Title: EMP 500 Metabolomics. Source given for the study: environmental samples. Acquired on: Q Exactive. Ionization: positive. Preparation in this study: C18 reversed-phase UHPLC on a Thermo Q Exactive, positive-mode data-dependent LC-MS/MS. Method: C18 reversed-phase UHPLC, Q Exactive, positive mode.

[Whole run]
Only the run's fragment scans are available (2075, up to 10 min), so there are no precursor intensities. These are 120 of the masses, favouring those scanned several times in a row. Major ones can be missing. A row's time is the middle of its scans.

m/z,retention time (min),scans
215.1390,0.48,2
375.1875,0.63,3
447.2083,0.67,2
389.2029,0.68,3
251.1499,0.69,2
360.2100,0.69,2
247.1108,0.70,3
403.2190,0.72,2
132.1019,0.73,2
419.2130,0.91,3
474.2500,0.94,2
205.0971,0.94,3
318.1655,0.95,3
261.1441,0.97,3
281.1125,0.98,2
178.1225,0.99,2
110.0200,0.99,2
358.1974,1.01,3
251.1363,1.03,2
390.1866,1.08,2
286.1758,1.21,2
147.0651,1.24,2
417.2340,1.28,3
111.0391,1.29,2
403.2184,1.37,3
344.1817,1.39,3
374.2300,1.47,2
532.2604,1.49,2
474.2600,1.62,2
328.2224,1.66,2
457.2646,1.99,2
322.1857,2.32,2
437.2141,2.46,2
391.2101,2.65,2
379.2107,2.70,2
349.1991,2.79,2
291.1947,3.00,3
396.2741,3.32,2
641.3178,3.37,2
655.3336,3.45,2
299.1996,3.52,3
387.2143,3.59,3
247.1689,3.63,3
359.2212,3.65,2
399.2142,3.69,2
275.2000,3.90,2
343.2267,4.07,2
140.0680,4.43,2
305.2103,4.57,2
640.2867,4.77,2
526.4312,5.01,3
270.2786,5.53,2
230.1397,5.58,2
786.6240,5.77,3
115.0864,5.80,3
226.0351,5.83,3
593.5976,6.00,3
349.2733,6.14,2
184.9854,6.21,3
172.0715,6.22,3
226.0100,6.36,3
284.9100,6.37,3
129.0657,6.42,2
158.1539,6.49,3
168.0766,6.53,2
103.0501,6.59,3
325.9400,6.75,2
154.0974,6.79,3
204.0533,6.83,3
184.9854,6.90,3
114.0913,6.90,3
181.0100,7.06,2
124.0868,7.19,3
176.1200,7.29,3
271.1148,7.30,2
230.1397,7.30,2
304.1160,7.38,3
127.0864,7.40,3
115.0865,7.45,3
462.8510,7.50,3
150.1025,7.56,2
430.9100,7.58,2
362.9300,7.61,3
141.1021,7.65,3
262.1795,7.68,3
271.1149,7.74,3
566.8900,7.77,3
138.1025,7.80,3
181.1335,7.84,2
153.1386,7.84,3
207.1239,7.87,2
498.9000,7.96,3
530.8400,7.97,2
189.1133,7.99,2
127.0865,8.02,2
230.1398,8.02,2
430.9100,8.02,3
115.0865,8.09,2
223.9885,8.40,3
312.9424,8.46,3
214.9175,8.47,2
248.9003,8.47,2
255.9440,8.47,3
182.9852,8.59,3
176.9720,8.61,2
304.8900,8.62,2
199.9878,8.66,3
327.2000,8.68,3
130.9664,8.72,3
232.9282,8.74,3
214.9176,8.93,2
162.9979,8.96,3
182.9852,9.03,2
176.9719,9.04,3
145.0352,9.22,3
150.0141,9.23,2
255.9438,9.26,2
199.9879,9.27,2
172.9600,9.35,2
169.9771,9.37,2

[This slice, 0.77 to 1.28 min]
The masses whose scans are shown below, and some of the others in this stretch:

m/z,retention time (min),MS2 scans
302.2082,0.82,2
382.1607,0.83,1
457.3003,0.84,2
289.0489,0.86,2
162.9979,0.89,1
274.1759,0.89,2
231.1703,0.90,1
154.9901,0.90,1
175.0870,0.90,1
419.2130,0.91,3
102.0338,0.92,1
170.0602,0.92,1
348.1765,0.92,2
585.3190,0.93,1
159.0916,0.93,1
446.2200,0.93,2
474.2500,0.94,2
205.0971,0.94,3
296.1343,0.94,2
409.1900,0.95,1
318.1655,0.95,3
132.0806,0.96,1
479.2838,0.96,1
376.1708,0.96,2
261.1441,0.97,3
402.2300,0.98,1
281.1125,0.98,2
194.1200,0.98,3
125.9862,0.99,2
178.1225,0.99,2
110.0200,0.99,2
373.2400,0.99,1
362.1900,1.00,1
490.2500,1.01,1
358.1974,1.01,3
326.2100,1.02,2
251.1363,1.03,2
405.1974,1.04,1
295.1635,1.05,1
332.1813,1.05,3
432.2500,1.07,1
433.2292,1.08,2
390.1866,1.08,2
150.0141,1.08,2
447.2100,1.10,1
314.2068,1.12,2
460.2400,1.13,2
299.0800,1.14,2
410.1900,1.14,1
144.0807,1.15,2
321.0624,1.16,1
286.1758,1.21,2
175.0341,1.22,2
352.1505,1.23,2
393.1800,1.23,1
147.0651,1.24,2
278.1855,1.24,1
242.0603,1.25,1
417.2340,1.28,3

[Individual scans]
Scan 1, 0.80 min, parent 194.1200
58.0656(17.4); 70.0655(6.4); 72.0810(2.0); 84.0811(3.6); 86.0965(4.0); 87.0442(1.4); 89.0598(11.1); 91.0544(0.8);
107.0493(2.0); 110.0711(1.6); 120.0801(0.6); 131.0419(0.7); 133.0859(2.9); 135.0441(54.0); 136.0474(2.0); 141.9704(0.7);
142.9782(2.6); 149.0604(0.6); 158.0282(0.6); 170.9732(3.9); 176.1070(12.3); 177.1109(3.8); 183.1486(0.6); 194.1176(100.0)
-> Ion C11H16NO2+, likely [M+H]+ of C11H15NO2; structure open. Estimated probability 0.81.
Candidates for C11H15NO2 [M+H]+, with the chance of each: Butyl 4-aminobenzoate, CCCCOC(=O)c1ccc(N)cc1: 20% | pentyl pyridine-4-carboxylate, CCCCCOC(=O)c1ccncc1: 4% | none of these: 76%
Peak assignments: 58.0656 C3H8N+ | 70.0655 C4H8N+ | 84.0811 C5H10N+ | 86.0965 C5H12N+ | 135.0441 C8H7O2+ (loss of C3H9N) | 176.1070 C11H14NO+ (loss of H2O) | 194.1176 C11H16NO2+ (precursor)

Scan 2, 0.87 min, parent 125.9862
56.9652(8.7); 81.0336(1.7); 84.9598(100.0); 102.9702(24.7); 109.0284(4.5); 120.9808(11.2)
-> Probably not a sample metabolite as such: calcium adduct ion, CaC3H4NO2+. Estimated probability 0.65.

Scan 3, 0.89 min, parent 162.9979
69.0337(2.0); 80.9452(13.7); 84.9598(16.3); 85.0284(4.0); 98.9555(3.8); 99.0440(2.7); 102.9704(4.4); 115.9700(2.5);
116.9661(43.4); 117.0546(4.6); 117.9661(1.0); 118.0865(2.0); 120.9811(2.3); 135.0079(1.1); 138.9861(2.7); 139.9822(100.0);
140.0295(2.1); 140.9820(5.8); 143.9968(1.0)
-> Reads as inorganic or metal-containing ion. This scan alone may not settle the call. Estimated probability 0.78.

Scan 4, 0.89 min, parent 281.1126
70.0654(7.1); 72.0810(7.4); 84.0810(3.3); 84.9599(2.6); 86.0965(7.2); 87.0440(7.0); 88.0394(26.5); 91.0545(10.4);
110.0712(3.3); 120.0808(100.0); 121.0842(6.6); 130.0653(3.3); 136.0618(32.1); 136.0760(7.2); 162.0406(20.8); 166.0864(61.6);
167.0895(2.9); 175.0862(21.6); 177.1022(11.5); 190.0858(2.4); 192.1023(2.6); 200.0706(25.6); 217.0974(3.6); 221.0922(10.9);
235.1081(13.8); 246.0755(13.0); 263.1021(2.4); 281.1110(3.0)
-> [M+H]+ of C13H16N2O5; probably Asp-Phe, NC(CC(=O)O)C(=O)NC(Cc1ccccc1)C(=O)O or a near isomer. Estimated probability 0.80. Likely class: Carboxylic acids and derivatives.
Peak assignments: 70.0654 C4H8N+ | 72.0810 C4H10N+ | 86.0965 C5H12N+ | 87.0440 C4H7O2+ | 88.0394 C3H6NO2+ | 91.0545 C7H7+ | 120.0808 C8H10N+ | 136.0760 C8H10NO+ | 162.0406 C5H8NO5+ | 166.0864 C9H12NO2+ | 175.0862 C10H11N2O+ | 177.1022 C10H13N2O+ | 200.0706 C12H10NO2+ | 221.0922 C11H13N2O3+ (loss of C2H4O2) | 235.1081 C12H15N2O3+ (loss of CH2O2) | 246.0755 C13H12NO4+ (loss of H2O + NH3) | 281.1110 C13H17N2O5+ (precursor)

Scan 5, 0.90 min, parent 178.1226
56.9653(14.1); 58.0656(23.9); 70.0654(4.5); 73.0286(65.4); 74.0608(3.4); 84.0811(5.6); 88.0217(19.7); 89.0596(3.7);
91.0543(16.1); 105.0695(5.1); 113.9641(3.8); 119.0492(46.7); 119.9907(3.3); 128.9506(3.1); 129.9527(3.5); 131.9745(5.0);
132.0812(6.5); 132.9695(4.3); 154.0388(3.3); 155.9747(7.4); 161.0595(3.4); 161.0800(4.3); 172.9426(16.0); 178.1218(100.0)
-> Ion formula probably C11H16NO+.

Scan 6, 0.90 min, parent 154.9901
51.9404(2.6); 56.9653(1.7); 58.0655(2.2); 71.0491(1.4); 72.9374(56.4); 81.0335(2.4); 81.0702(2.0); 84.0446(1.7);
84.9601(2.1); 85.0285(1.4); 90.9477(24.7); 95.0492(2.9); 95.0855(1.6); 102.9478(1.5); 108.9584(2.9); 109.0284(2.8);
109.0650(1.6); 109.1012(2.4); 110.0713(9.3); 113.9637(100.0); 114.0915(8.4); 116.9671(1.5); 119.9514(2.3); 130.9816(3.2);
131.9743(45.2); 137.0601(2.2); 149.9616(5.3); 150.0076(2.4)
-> Reads as inorganic or metal-containing ion. Estimated probability 0.80.

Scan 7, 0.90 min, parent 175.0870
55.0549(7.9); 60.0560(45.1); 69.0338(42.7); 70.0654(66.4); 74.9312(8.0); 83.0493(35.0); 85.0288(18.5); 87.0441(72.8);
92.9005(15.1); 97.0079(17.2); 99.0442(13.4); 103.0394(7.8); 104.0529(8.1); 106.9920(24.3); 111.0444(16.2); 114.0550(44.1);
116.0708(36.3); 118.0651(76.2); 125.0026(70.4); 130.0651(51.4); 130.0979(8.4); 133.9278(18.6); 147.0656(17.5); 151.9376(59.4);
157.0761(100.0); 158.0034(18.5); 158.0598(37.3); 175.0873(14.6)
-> The ion is C10H11N2O+. This scan alone may not settle the call.

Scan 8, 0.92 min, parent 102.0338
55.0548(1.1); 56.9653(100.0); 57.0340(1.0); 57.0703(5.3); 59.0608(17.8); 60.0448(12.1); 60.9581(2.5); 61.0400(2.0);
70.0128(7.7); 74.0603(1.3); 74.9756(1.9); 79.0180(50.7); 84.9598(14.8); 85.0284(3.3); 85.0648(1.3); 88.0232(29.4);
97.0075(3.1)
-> No confident formula. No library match.

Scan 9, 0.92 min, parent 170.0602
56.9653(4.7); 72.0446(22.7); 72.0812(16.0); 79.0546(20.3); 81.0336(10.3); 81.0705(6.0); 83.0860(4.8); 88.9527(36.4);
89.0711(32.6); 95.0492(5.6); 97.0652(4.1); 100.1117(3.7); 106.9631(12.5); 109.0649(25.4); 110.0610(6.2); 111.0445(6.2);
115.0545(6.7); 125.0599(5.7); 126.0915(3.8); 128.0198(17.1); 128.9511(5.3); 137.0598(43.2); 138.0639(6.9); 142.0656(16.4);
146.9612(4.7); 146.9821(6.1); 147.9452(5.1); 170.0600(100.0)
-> The ion is C11H8NO+. This scan alone may not settle the call.

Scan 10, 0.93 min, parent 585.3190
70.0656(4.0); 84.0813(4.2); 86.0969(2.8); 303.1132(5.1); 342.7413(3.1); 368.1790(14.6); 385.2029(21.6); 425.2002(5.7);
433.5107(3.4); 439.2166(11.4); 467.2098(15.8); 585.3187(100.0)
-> By mass alone: 86.0969 C5H12N+, 84.0813 C5H10N+, 70.0656 C4H8N+. Often a marker: 84.0813 (lysine or pipecolate immonium), 70.0656 (proline immonium); isomers are possible. No confident formula. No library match.

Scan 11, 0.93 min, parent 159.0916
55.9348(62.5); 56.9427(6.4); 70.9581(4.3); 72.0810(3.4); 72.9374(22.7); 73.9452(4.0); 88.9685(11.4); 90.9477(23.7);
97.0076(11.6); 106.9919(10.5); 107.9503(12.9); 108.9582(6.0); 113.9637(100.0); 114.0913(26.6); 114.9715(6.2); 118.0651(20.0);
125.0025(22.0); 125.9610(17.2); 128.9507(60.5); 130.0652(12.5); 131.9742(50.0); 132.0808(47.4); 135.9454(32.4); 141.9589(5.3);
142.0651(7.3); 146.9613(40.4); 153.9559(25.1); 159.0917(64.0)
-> Ion formula probably C10H11N2+. Some main peaks are unassigned, so the spectrum may be mixed.

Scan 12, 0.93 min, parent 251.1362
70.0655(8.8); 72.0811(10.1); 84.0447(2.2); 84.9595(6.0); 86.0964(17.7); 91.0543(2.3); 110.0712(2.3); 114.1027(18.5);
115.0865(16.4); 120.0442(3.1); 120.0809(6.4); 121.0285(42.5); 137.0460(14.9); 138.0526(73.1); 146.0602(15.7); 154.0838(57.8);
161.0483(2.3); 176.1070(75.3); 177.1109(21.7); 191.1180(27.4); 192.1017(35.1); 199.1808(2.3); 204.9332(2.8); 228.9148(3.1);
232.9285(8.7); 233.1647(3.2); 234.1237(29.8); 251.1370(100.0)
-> Ion formula probably C11H20N2NaO3+. Estimated probability 0.59. Likely class: Carboxylic acids and derivatives.
Candidates for C11H20N2O3 [M+Na]+, with the chance of each: Leucylproline, CC(C)CC(N)C(=O)N1CCCC1C(=O)O: 12% | H-Ile-Pro-OH, CCC(C)C(N)C(=O)N1CCCC1C(=O)O: 5% | CNC(C(=O)N1CCCC1C(=O)O)C(C)C (in silico): 4% | CN(C)CCCC(=O)N1CCCC1C(=O)O (in silico): 3% | none of these: 76%
Peak assignments: 70.0655 C4H8N+ | 72.0811 C4H10N+ | 86.0964 C5H12N+ | 115.0865 C5H11N2O+ | 120.0442 C7H6NO+ | 120.0809 C8H10N+ | 121.0285 C7H5O2+ | 138.0526 C5H9NNaO2+ | 146.0602 C9H8NO+ | 154.0838 C6H13NNaO2+ (loss of C5H7NO) | 176.1070 C11H14NO+ | 191.1180 C11H15N2O+ | 192.1017 C11H14NO2+ | 251.1370 C11H20N2NaO3+ (precursor)

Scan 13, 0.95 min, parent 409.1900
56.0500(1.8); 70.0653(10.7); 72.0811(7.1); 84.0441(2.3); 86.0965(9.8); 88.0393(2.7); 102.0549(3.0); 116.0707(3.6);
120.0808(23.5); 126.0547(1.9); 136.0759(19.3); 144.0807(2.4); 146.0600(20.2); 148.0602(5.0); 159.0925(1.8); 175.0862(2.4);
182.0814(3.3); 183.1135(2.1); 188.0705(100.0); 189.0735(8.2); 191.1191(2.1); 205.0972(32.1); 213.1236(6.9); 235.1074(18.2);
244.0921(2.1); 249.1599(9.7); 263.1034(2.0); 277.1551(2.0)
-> By mass alone: 136.0759 C8H10NO+, 120.0808 C8H10N+, 86.0965 C5H12N+, 72.0811 C4H10N+, 70.0653 C4H8N+. Often a marker: 136.0759 (tyrosine immonium), 120.0808 (phenylalanine immonium); isomers are possible. Formula candidates: C19H29N4O4S+ 0.22. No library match.

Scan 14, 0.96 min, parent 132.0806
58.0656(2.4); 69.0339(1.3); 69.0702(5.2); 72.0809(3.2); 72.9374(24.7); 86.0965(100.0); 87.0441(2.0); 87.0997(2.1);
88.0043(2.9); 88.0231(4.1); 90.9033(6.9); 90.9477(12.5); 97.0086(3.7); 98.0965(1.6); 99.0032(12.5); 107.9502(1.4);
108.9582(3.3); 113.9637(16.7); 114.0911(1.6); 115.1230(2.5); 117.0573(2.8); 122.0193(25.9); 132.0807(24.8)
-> Ion formula probably C9H10N+. Some main peaks are unassigned, so the spectrum may be mixed.

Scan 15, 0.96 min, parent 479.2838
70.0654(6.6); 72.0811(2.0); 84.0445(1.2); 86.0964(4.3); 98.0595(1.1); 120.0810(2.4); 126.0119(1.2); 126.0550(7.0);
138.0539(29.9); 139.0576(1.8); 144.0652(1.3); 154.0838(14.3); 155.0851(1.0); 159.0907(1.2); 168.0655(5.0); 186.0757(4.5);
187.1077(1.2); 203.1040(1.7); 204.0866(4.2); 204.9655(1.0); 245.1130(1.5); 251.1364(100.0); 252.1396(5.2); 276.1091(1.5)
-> The ion is C22H40N4NaO6+. Estimated probability 0.97. Likely class: Carboxylic acids and derivatives.
Peak assignments: 70.0654 C4H8N+ | 86.0964 C5H12N+ | 126.0550 C6H8NO2+ | 138.0539 C5H6N4O+• | 154.0838 C6H13NNaO2+ | 168.0655 C8H10NO3+ | 186.0757 C8H12NO4+ | 204.0866 C8H14NO5+

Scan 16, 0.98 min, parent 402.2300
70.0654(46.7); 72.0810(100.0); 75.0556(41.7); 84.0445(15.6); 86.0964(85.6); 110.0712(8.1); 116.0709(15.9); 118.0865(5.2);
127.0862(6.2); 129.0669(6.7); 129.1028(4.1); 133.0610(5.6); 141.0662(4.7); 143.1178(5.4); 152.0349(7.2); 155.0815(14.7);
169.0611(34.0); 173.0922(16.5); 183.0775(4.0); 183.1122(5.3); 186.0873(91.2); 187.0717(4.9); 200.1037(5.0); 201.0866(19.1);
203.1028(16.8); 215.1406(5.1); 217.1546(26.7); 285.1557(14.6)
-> By mass alone: 173.0922 C7H13N2O3+, 118.0865 C5H12NO2+, 116.0709 C5H10NO2+, 110.0712 C5H8N3+, 86.0964 C5H12N+, 84.0445 C4H6NO+, 75.0556 C2H7N2O+, 72.0810 C4H10N+, 70.0654 C4H8N+. Often a marker: 86.0964 (leucine or isoleucine immonium), 84.0445 (glutamate or glutamine fragment), 70.0654 (proline immonium); isomers are possible. No confident formula. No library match.

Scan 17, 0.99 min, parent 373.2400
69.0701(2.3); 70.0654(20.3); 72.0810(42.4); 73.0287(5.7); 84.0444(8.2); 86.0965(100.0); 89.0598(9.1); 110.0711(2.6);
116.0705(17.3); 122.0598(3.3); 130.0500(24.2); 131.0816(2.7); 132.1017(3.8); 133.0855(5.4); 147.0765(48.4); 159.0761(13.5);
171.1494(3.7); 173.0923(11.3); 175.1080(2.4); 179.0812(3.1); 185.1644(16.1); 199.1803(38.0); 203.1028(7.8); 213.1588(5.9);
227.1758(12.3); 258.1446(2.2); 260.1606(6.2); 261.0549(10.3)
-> By mass alone: 159.0761 C6H11N2O3+, 147.0765 C5H11N2O3+, 130.0500 C5H8NO3+, 116.0705 C5H10NO2+, 89.0598 C4H9O2+, 86.0965 C5H12N+, 84.0444 C4H6NO+, 73.0287 C3H5O2+, 72.0810 C4H10N+, 70.0654 C4H8N+. Often a marker: 86.0965 (leucine or isoleucine immonium), 70.0654 (proline immonium); isomers are possible. No confident formula. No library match.

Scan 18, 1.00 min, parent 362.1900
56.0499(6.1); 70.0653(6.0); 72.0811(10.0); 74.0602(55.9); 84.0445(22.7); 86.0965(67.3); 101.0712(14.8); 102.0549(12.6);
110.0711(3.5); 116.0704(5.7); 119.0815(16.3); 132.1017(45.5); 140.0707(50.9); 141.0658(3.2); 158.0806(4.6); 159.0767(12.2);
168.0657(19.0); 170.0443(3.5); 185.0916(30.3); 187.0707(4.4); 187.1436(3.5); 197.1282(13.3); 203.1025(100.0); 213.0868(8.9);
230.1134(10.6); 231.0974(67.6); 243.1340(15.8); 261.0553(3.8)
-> Ion C15H28N3O7+, likely [M+H]+ of C15H27N3O7; structure open. Estimated probability 0.98. Likely class: Polypeptides.
Candidates for C15H27N3O7 [M+H]+, with the chance of each: Thr-Glu-Leu, CC(C)CC(NC(=O)C(CCC(=O)O)NC(=O)C(N)C(C)O)C(=O)O: 25% | Thr-Glu-Ile, CCC(C)C(NC(=O)C(CCC(=O)O)NC(=O)C(N)C(C)O)C(=O)O: 9% | none of these: 66%
Peak assignments: 56.0499 C3H6N+ | 70.0653 C4H8N+ | 72.0811 C4H10N+ | 74.0602 C3H8NO+ | 84.0445 C4H6NO+ | 86.0965 C5H12N+ | 101.0712 C4H9N2O+ | 102.0549 C4H8NO2+ | 116.0704 C5H10NO2+ | 119.0815 C4H11N2O2+ | 132.1017 C6H14NO2+ | 140.0707 C7H10NO2+ | 158.0806 C7H12NO3+ | 159.0767 C6H11N2O3+ | 168.0657 C8H10NO3+ | 185.0916 C8H13N2O3+ | 187.0707 C7H11N2O4+ | 197.1282 C10H17N2O2+ | 203.1025 C8H15N2O4+ | 213.0868 C9H13N2O4+ | 230.1134 C9H16N3O4+ | 231.0974 C9H15N2O5+ | 243.1340 C11H19N2O4+

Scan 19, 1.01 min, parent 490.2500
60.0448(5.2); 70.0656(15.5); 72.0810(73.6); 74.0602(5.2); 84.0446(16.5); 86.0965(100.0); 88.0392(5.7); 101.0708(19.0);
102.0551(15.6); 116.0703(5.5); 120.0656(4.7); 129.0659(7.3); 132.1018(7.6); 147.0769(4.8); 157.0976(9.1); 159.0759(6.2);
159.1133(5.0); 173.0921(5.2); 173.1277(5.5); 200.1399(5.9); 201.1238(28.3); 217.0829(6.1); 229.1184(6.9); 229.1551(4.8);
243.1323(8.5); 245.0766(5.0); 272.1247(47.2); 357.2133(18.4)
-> Ion C20H36N5O9+, likely [M+H]+ of C20H35N5O9; structure open. Estimated probability 0.95. Likely class: Polypeptides.
Peak assignments: 60.0448 C2H6NO+ | 70.0656 C4H8N+ | 72.0810 C4H10N+ | 74.0602 C3H8NO+ | 84.0446 C4H6NO+ | 86.0965 C5H12N+ | 88.0392 C3H6NO2+ | 101.0708 C4H9N2O+ | 102.0551 C4H8NO2+ | 116.0703 C5H10NO2+ | 120.0656 C4H10NO3+ | 129.0659 C5H9N2O2+ | 132.1018 C6H14NO2+ | 147.0769 C5H11N2O3+ | 157.0976 C7H13N2O2+ | 159.0759 C6H11N2O3+ | 159.1133 C7H15N2O2+ | 173.0921 C7H13N2O3+ | 173.1277 C8H17N2O2+ | 200.1399 C9H18N3O2+ | 201.1238 C9H17N2O3+ | 217.0829 C8H13N2O5+ | 229.1184 C10H17N2O4+ | 229.1551 C11H21N2O3+ | 245.0766 C9H13N2O6+ | 272.1247 C11H18N3O5+

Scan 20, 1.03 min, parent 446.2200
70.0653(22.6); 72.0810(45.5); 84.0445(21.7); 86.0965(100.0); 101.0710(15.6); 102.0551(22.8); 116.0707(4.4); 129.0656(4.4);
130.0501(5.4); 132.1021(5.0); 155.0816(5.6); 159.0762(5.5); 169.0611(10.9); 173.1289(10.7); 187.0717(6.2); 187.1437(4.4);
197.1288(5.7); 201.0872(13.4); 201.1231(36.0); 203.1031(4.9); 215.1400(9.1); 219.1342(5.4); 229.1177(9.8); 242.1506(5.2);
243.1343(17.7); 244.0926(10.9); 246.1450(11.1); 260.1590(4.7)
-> By mass alone: 159.0762 C6H11N2O3+, 155.0816 C7H11N2O2+, 130.0501 C5H8NO3+, 102.0551 C4H8NO2+, 101.0710 C4H9N2O+, 86.0965 C5H12N+, 84.0445 C4H6NO+, 72.0810 C4H10N+, 70.0653 C4H8N+. Often a marker: 86.0965 (leucine or isoleucine immonium), 84.0445 (glutamate or glutamine fragment), 70.0653 (proline immonium); isomers are possible. No confident formula. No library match.

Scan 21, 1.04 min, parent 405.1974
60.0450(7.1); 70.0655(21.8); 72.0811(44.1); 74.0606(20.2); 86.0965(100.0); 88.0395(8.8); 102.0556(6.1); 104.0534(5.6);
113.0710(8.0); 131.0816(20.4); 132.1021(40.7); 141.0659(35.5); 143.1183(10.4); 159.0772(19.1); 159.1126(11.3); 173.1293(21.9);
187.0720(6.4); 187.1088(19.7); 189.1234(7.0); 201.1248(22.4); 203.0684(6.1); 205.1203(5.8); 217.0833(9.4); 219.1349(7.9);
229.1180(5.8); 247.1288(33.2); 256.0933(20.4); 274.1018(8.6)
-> Ion C16H29N4O8+, likely [M+H]+ of C16H28N4O8; structure open. Estimated probability 0.88. Likely class: Polypeptides.
Peak assignments: 60.0450 C2H6NO+ | 70.0655 C4H8N+ | 72.0811 C4H10N+ | 74.0606 C3H8NO+ | 86.0965 C5H12N+ | 88.0395 C3H6NO2+ | 102.0556 C4H8NO2+ | 113.0710 C5H9N2O+ | 131.0816 C5H11N2O2+ | 132.1021 C6H14NO2+ | 141.0659 C6H9N2O2+ | 143.1183 C7H15N2O+ | 159.0772 C6H11N2O3+ | 159.1126 C7H15N2O2+ | 173.1293 C8H17N2O2+ | 187.0720 C7H11N2O4+ | 187.1088 C8H15N2O3+ | 189.1234 C8H17N2O3+ | 219.1349 C9H19N2O4+ | 229.1180 C10H17N2O4+ | 247.1288 C10H19N2O5+ | 256.0933 C10H14N3O5+

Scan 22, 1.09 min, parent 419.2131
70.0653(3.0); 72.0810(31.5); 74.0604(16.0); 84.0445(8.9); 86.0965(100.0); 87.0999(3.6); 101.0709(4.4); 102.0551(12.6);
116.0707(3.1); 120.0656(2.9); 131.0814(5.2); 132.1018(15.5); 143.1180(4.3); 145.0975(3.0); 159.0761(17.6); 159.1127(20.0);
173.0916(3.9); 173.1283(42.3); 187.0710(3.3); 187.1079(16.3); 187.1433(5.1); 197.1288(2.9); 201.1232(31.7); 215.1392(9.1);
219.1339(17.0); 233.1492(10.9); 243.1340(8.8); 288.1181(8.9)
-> Ion C17H31N4O8+, likely [M+H]+ of C17H30N4O8; structure open. Estimated probability 0.92.
Peak assignments: 72.0810 C4H10N+ | 74.0604 C3H8NO+ | 84.0445 C4H6NO+ | 86.0965 C5H12N+ | 101.0709 C4H9N2O+ | 102.0551 C4H8NO2+ | 131.0814 C5H11N2O2+ | 132.1018 C6H14NO2+ | 143.1180 C7H15N2O+ | 159.0761 C6H11N2O3+ | 159.1127 C7H15N2O2+ | 173.1283 C8H17N2O2+ | 187.1079 C8H15N2O3+ | 187.1433 C9H19N2O2+ | 201.1232 C9H17N2O3+ | 215.1392 C10H19N2O3+ | 219.1339 C9H19N2O4+ | 233.1492 C10H21N2O4+ | 243.1340 C11H19N2O4+ | 288.1181 C11H18N3O6+

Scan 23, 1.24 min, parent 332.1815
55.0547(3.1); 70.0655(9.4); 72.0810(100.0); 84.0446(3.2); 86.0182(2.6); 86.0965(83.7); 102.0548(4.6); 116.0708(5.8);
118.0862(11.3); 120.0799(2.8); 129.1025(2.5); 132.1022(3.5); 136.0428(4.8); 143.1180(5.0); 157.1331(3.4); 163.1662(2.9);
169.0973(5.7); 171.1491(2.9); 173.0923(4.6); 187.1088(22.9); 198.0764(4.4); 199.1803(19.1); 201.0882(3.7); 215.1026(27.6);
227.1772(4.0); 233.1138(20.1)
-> [M+H]+ of C14H25N3O6; a weak lead is Val-Asp-Val, CC(C)C(N)C(=O)NC(CC(=O)O)C(=O)NC(C(=O)O)C(C)C or something close to it. Estimated probability 0.60.
Peak assignments: 70.0655 C4H8N+ | 72.0810 C4H10N+ | 86.0965 C5H12N+ | 102.0548 C4H8NO2+ | 116.0708 C5H10NO2+ | 118.0862 C5H12NO2+ | 143.1180 C7H15N2O+ | 169.0973 C8H13N2O2+ | 173.0923 C7H13N2O3+ | 198.0764 C9H12NO4+ | 199.1803 C11H23N2O+ | 215.1026 C9H15N2O4+ | 233.1138 C9H17N2O5+ (loss of C5H9NO)

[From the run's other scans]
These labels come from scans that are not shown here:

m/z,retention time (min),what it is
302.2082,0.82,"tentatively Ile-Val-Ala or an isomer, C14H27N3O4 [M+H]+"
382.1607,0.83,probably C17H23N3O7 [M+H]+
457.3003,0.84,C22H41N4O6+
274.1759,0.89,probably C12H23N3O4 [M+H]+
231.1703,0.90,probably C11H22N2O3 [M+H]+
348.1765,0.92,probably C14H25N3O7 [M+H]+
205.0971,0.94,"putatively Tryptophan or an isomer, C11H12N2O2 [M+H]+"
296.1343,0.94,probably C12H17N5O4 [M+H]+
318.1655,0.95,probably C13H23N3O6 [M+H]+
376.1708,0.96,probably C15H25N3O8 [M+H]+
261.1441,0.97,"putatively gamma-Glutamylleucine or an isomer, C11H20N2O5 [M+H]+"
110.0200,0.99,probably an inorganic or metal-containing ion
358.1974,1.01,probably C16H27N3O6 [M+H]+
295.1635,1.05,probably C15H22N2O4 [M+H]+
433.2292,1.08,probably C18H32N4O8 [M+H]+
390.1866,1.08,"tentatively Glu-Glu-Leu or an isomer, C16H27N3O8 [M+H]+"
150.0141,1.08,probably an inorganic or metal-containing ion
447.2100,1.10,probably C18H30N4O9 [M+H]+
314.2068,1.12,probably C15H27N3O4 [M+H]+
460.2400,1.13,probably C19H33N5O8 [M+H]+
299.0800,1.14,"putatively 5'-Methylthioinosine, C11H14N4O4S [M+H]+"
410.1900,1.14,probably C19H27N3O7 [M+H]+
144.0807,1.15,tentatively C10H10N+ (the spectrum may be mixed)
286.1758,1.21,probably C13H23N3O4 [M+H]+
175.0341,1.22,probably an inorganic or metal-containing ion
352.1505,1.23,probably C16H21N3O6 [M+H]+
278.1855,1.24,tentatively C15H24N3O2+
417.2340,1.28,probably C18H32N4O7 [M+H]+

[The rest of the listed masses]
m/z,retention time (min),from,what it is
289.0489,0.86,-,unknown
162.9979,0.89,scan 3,probably an inorganic or metal-containing ion
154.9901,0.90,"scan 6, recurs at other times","probably an inorganic or metal-containing ion (perhaps background, or a peak's tail)"
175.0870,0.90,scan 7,probably C10H11N2O+
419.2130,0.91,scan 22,probably C17H30N4O8 [M+H]+
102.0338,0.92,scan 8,unknown
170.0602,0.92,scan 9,probably C11H8NO+
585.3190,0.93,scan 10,unknown
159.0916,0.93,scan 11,tentatively C10H11N2+ (the spectrum may be mixed)
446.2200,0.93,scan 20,unknown
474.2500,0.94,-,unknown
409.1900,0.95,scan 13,unknown
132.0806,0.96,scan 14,tentatively C9H10N+ (the spectrum may be mixed)
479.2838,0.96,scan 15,C22H40N4NaO6+
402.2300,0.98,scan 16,unknown
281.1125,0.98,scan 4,"likely Asp-Phe or an isomer, C13H16N2O5 [M+H]+"
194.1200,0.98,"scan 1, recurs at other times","probably C11H15NO2 [M+H]+ (perhaps background, or a peak's tail)"
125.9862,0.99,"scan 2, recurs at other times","probably a calcium adduct ion (perhaps background, or a peak's tail)"
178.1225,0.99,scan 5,tentatively C11H16NO+
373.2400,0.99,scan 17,unknown
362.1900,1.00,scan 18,probably C15H27N3O7 [M+H]+
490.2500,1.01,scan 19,probably C20H35N5O9 [M+H]+
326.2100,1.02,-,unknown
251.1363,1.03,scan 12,tentatively C11H20N2NaO3+
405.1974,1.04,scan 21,probably C16H28N4O8 [M+H]+
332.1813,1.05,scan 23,"tentatively Val-Asp-Val or an isomer, C14H25N3O6 [M+H]+"
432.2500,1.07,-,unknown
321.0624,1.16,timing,probably [M+Na]+ of the molecule that gives 299.0800 (putatively 5'-Methylthioinosine)
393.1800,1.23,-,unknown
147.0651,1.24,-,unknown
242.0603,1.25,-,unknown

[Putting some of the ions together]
- At 1.14 min, 2 masses probably come from one molecule, putatively 5'-Methylthioinosine (C11H14N4O4S): 299.0800 [M+H]+ and 321.0624 [M+Na]+.